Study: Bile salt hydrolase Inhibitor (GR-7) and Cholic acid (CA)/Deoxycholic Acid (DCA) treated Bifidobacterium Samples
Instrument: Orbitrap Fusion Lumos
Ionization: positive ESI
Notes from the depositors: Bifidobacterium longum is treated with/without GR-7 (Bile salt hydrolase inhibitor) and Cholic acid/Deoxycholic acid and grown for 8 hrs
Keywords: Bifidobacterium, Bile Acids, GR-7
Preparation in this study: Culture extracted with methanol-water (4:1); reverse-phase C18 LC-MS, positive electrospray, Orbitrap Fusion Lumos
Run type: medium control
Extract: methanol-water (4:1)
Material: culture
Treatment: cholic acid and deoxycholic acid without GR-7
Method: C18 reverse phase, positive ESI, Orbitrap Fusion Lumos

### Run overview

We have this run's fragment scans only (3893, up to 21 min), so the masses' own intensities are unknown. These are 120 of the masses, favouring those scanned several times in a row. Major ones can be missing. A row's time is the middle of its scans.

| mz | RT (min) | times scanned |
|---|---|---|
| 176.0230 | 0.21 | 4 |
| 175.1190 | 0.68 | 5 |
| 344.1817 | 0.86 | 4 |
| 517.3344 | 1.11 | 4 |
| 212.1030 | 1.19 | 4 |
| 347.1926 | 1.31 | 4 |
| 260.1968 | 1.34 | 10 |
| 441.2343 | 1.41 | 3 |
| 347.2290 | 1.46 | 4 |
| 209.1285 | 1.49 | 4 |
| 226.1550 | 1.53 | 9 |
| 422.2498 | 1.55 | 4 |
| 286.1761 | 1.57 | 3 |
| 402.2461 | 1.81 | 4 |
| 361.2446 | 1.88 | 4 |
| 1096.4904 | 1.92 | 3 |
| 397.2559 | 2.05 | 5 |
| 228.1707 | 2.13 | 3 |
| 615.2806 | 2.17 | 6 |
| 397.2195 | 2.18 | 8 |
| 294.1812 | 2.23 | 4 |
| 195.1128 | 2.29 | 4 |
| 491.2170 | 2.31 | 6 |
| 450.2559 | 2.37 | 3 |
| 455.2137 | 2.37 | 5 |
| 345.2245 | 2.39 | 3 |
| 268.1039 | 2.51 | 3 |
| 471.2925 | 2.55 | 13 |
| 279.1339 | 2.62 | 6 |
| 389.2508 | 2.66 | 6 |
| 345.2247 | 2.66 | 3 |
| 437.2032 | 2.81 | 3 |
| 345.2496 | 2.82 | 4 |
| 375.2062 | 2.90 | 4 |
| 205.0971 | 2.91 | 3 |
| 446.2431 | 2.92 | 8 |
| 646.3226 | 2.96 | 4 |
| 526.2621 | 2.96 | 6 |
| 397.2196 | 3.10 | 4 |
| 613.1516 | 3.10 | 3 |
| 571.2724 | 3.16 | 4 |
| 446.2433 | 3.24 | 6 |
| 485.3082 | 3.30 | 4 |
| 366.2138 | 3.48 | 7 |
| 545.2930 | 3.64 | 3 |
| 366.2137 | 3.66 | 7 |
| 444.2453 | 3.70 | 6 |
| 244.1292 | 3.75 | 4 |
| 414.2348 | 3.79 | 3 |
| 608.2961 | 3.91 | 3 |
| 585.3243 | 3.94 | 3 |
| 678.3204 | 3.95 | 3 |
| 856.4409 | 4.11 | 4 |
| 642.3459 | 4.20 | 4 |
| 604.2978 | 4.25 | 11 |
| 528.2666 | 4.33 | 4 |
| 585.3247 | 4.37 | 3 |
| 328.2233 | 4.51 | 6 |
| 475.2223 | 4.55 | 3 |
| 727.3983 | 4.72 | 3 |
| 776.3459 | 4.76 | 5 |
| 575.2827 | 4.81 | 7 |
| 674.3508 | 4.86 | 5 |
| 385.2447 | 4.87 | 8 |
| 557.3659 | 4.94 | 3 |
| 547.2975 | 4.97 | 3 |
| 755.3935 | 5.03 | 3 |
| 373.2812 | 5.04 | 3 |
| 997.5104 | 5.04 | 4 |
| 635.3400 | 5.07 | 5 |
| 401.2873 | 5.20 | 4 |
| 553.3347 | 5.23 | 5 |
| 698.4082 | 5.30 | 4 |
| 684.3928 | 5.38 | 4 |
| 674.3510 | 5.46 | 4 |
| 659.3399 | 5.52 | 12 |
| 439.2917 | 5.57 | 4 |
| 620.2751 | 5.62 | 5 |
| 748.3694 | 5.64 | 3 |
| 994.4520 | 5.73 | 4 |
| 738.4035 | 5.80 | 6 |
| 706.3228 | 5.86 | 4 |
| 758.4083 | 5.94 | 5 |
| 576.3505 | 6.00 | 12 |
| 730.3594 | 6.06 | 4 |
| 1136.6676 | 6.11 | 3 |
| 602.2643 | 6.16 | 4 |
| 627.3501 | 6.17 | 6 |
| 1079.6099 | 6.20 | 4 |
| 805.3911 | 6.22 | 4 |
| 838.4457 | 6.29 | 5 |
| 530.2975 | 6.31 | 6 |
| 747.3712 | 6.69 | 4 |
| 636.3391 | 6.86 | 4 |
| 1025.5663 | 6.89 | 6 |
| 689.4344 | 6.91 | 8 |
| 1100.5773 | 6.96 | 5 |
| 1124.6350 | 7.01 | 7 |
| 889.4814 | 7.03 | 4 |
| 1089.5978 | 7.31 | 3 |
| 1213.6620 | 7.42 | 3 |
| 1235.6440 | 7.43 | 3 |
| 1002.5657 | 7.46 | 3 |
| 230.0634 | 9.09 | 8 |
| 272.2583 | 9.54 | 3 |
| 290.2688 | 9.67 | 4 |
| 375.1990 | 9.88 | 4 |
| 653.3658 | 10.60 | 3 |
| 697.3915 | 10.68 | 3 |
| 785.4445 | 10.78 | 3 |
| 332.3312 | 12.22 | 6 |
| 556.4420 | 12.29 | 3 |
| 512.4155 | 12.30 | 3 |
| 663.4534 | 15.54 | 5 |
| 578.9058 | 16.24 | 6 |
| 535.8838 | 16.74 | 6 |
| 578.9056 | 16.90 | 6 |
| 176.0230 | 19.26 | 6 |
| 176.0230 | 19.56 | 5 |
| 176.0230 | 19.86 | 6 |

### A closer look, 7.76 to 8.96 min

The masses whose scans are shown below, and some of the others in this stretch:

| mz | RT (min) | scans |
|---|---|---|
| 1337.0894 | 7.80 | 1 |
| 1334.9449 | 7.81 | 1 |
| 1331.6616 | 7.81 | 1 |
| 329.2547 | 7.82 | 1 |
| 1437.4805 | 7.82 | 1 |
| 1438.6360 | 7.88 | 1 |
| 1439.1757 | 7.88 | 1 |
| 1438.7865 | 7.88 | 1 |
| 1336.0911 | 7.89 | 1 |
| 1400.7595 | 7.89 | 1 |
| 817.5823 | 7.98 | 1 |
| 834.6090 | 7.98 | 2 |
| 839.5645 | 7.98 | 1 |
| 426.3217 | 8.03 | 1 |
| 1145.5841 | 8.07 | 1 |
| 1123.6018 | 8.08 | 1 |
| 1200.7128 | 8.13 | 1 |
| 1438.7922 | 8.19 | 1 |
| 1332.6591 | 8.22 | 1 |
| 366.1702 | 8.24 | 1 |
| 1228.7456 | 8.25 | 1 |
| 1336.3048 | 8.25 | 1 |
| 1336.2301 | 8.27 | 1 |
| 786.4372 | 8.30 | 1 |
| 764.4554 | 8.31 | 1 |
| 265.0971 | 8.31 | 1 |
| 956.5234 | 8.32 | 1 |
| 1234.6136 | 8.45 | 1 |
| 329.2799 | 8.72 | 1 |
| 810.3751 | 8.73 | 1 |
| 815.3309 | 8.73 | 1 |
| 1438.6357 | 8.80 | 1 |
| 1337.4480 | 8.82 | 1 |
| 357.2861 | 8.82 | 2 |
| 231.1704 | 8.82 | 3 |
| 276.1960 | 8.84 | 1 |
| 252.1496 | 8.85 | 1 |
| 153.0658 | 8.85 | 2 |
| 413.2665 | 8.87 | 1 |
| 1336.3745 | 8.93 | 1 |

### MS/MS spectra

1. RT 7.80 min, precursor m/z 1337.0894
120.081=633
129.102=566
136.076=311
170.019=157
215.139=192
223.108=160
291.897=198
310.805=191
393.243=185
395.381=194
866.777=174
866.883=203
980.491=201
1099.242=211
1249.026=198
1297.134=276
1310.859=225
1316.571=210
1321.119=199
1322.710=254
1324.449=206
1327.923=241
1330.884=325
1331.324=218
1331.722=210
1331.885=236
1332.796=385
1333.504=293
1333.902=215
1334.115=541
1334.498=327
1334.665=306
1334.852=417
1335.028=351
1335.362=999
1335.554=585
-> Low-mass fragments fit 136.076 C8H10NO+, 129.102 C6H13N2O+, 120.081 C8H10N+. Often a marker: 136.076 (tyrosine immonium), 120.081 (phenylalanine immonium); isomers are possible.

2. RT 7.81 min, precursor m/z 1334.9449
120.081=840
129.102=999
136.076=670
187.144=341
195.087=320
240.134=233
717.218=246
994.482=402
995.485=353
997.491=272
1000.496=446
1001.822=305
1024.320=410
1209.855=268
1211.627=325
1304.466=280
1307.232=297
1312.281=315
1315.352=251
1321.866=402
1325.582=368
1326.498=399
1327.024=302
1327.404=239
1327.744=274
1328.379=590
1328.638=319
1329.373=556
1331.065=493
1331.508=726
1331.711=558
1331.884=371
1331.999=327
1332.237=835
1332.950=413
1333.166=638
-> Low-mass fragments fit 136.076 C8H10NO+, 129.102 C6H13N2O+, 120.081 C8H10N+. Often a marker: 136.076 (tyrosine immonium), 120.081 (phenylalanine immonium); isomers are possible.

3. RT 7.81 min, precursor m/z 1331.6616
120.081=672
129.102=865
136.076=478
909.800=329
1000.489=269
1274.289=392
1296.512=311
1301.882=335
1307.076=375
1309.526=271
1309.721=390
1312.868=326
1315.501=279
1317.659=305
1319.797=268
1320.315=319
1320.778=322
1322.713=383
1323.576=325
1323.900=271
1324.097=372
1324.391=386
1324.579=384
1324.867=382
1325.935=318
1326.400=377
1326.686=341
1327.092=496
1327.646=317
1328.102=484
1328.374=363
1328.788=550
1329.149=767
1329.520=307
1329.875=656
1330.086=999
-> Low-mass fragments fit 136.076 C8H10NO+, 129.102 C6H13N2O+, 120.081 C8H10N+. Often a marker: 136.076 (tyrosine immonium), 120.081 (phenylalanine immonium); isomers are possible.

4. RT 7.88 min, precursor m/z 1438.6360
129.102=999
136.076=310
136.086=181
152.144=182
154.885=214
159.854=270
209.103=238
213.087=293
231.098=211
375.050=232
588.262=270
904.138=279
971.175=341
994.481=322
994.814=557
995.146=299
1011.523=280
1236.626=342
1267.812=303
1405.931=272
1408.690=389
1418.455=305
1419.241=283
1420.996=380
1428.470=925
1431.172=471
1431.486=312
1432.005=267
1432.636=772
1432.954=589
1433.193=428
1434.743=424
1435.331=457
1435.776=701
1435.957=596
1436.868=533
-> Low-mass fragments fit 152.144 C10H18N+, 136.076 C8H10NO+, 129.102 C6H13N2O+. Often a marker: 136.076 (tyrosine immonium); isomers are possible.

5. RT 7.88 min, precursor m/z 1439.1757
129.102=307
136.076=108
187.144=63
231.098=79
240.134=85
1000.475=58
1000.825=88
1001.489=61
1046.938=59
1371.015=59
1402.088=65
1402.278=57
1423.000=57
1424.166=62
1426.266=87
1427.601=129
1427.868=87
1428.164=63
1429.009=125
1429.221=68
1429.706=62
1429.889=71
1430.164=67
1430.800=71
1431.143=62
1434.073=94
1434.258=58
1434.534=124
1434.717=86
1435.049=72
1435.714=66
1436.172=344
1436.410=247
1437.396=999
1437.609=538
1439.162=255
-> Low-mass fragments fit 136.076 C8H10NO+, 129.102 C6H13N2O+.

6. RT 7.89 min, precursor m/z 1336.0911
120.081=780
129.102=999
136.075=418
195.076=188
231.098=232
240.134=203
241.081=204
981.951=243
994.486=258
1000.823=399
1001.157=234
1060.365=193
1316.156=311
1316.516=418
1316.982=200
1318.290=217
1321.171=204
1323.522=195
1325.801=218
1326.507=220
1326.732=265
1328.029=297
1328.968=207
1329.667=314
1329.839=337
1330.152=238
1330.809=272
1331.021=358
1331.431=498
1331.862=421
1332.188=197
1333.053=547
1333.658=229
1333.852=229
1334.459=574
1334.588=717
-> Low-mass fragments fit 136.075 C8H10NO+, 129.102 C6H13N2O+, 120.081 C8H10N+. Often a marker: 136.075 (tyrosine immonium), 120.081 (phenylalanine immonium); isomers are possible.

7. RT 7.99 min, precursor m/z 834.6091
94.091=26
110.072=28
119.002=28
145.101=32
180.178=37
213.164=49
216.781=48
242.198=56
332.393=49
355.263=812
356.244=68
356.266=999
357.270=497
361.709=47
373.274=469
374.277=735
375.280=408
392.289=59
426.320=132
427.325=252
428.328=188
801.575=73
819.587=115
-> Best ion formula, uncertain: C48H84NO10+.

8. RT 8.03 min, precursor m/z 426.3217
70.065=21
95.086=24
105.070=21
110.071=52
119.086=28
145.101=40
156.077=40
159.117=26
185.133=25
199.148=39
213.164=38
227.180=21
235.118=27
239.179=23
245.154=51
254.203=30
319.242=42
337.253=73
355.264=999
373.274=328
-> [M+NH4]+, C24H40O5, CC(CCC(=O)O)C1CCC2C3C(O)CC4CC(O)CCC4(C)C3CC(O)C12C, cholic acid [level 2]. Belongs to Lipids and lipid-like molecules > Steroids and steroid derivatives.
Peak assignments:
- 373.274 C24H37O3+ (2 H2O + NH3 lost)
- 355.264 C24H35O2+
- 337.253 C24H33O+
- 227.180 C17H23+
- 213.164 C16H21+
- 199.148 C15H19+
- 185.133 C14H17+
- 159.117 C12H15+
- 145.101 C11H13+
- 119.086 C9H11+
- 105.070 C8H9+
- 95.086 C7H11+

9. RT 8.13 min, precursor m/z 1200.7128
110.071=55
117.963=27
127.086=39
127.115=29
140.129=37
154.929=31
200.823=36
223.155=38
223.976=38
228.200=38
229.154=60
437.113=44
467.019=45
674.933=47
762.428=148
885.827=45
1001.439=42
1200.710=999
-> Low-mass fragments fit 127.086 C6H11N2O+, 110.071 C5H8N3+. Often a marker: 110.071 (histidine immonium); isomers are possible.

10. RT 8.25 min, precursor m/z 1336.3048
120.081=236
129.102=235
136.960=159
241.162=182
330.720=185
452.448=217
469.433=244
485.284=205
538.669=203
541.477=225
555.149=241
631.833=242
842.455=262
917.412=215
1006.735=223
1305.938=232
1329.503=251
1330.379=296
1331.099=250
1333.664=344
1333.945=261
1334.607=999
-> Low-mass fragments fit 129.102 C6H13N2O+, 120.081 C8H10N+. Often a marker: 120.081 (phenylalanine immonium); isomers are possible.

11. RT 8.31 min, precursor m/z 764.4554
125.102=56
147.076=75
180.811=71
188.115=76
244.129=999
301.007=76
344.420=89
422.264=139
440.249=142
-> Best ion formula, uncertain: C37H62N7O10+. (p = 0.68).
Peak assignments:
- 422.264 C22H36N3O5+
- 244.129 C10H18N3O4+
- 147.076 C5H11N2O3+

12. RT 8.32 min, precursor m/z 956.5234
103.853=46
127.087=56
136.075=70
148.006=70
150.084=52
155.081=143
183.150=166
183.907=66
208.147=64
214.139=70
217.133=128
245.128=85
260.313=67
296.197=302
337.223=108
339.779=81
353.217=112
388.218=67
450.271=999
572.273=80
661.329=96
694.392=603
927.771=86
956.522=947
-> Low-mass fragments fit 155.081 C7H11N2O2+, 136.075 C8H10NO+.

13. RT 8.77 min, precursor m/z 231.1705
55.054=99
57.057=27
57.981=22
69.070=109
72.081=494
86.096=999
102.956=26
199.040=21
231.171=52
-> Tentatively H-Ile-Val-OH, CCC(C)C(N)C(=O)NC(C(=O)O)C(C)C or a related isomer (C11H22N2O3, [M+H]+). (p = 0.56). Class: Carboxylic acids and derivatives.
Peak assignments:
- 231.171 precursor
- 86.096 C5H12N+ (C6H11NO3 lost)
- 72.081 C4H10N+ (C7H13NO3 lost)
- 69.070 C5H9+ (C6H14N2O3 lost)
- 55.054 C4H7+ (C7H16N2O3 lost)
Ranked candidates for C11H22N2O3 [M+H]+:
- 29% H-Ile-Val-OH, CCC(C)C(N)C(=O)NC(C(=O)O)C(C)C
- 6% Leucylvaline, CC(C)CC(N)C(=O)NC(C(=O)O)C(C)C
- 65% not listed

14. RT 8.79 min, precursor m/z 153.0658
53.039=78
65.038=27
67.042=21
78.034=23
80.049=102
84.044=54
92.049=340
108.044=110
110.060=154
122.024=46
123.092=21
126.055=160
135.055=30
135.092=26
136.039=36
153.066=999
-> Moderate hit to N1-Methyl-2-pyridone-5-carboxamide, Cn1cc(C(=N)O)ccc1=O; C7H8N2O2 as [M+H]+. The formula is firmer than the structure. Belongs to Organoheterocyclic compounds > Pyridines and derivatives.
Peak assignments:
- 153.066 precursor
- 136.039 C7H6NO2+ (NH3 lost)
- 135.055 C7H7N2O+ (H2O lost)
- 122.024 C6H4NO2+ (CH5N lost)
- 110.060 C6H8NO+ (HNCO lost)
- 108.044 C6H6NO+ (CH3NO lost)
- 92.049 C6H6N+ (CH3NO2 lost)
- 84.044 C4H6NO+ (C3H3NO lost)
- 80.049 C5H6N+ (C2H3NO2 lost)
- 78.034 C5H4N+ (C2H5NO2 lost)
- 65.038 C5H5+ (C2H4N2O2 lost)
- 53.039 C4H5+ (C3H4N2O2 lost)

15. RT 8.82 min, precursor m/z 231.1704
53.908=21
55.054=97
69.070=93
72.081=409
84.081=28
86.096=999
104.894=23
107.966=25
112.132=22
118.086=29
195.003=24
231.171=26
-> Tentatively H-Ile-Val-OH, CCC(C)C(N)C(=O)NC(C(=O)O)C(C)C or a related isomer (C11H22N2O3, [M+H]+). (p = 0.56). Class: Carboxylic acids and derivatives.
Peak assignments:
- 231.171 precursor
- 86.096 C5H12N+ (C6H11NO3 lost)
- 72.081 C4H10N+ (C7H13NO3 lost)
- 69.070 C5H9+ (C6H14N2O3 lost)
- 55.054 C4H7+ (C7H16N2O3 lost)
Ranked candidates for C11H22N2O3 [M+H]+:
- 29% H-Ile-Val-OH, CCC(C)C(N)C(=O)NC(C(=O)O)C(C)C
- 6% Leucylvaline, CC(C)CC(N)C(=O)NC(C(=O)O)C(C)C
- 65% not listed

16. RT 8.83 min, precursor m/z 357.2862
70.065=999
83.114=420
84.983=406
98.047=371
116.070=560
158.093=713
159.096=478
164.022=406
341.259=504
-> [M+H]+ of C18H36N4O3; probably Arg-C12:0, CCCCCCCCCCCC(=O)NC(CCCNC(=N)N)C(=O)O or a near isomer. (p = 0.77).
Peak assignments:
- 158.093 C6H12N3O2+ (C12H25NO lost)
- 116.070 C5H10NO2+
- 70.065 C4H8N+

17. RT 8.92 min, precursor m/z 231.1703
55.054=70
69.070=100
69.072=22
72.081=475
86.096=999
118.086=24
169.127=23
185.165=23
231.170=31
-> Tentatively H-Ile-Val-OH, CCC(C)C(N)C(=O)NC(C(=O)O)C(C)C or a related isomer (C11H22N2O3, [M+H]+). (p = 0.57). Class: Carboxylic acids and derivatives.
Peak assignments:
- 231.170 precursor
- 86.096 C5H12N+ (C6H11NO3 lost)
- 72.081 C4H10N+ (C7H13NO3 lost)
- 69.070 C5H9+ (C6H14N2O3 lost)
- 55.054 C4H7+ (C7H16N2O3 lost)
Ranked candidates for C11H22N2O3 [M+H]+:
- 29% H-Ile-Val-OH, CCC(C)C(N)C(=O)NC(C(=O)O)C(C)C
- 6% Leucylvaline, CC(C)CC(N)C(=O)NC(C(=O)O)C(C)C
- 65% not listed

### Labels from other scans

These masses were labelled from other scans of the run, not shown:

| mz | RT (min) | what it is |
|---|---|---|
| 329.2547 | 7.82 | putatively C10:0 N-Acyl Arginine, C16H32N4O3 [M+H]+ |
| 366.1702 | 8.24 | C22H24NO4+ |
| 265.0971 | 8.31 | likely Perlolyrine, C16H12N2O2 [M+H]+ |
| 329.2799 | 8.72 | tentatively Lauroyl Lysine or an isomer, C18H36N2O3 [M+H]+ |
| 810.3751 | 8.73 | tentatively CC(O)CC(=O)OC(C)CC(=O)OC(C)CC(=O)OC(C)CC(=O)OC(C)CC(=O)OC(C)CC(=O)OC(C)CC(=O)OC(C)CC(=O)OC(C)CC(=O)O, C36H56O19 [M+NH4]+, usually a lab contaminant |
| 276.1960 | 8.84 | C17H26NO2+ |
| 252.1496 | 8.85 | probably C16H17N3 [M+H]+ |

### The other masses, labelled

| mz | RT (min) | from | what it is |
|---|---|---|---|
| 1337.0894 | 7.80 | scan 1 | no label |
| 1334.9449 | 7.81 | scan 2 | no label |
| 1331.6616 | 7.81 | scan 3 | no label |
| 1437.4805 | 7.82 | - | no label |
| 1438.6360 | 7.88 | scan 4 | no label |
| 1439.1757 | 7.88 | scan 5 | no label |
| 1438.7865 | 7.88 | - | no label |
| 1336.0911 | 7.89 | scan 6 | no label |
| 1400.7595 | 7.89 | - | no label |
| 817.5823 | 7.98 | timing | probably [2M+H]+ of the molecule that gives 426.3217 (putatively cholic acid) |
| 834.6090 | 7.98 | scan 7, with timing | probably [2M+NH4]+ of the molecule that gives 426.3217 (putatively cholic acid) |
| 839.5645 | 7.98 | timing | probably [2M+Na]+ of the molecule that gives 426.3217 (putatively cholic acid) |
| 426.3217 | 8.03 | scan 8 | putatively cholic acid, C24H40O5 [M+NH4]+ |
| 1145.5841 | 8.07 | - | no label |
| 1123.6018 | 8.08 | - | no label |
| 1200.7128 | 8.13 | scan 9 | no label |
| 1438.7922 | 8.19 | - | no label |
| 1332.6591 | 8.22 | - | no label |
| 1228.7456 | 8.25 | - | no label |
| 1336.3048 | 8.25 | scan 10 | no label |
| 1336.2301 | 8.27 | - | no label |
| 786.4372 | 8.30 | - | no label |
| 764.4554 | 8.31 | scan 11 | tentatively C37H62N7O10+ |
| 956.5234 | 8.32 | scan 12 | no label |
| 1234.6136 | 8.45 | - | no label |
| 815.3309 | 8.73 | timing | probably [M+Na]+ of the molecule that gives 810.3751 (C36H56O19), usually a lab contaminant |
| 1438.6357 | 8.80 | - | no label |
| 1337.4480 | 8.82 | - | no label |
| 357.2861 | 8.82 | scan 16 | likely Arg-C12:0 or an isomer, C18H36N4O3 [M+H]+ |
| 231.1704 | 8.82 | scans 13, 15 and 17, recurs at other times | tentatively H-Ile-Val-OH or an isomer, C11H22N2O3 [M+H]+ (perhaps background, or a peak's tail) |
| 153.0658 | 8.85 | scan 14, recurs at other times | tentatively N1-Methyl-2-pyridone-5-carboxamide or an isomer, C7H8N2O2 [M+H]+ (perhaps background, or a peak's tail) |
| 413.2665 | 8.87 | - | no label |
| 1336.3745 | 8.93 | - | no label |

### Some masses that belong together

- At 8.03 min, 4 masses probably come from one molecule, putatively cholic acid (C24H40O5): 426.3217 [M+NH4]+, 817.5823 [2M+H]+, 839.5645 [2M+Na]+ and 834.6090 [2M+NH4]+.
- At 8.73 min, 2 masses probably come from one molecule, tentatively CC(O)CC(=O)OC(C)CC(=O)OC(C)CC(=O)OC(C)CC(=O)OC(C)CC(=O)OC(C)CC(=O)OC(C)CC(=O)OC(C)CC(=O)OC(C)CC(=O)O (C36H56O19), usually a lab contaminant: 810.3751 [M+NH4]+ and 815.3309 [M+Na]+.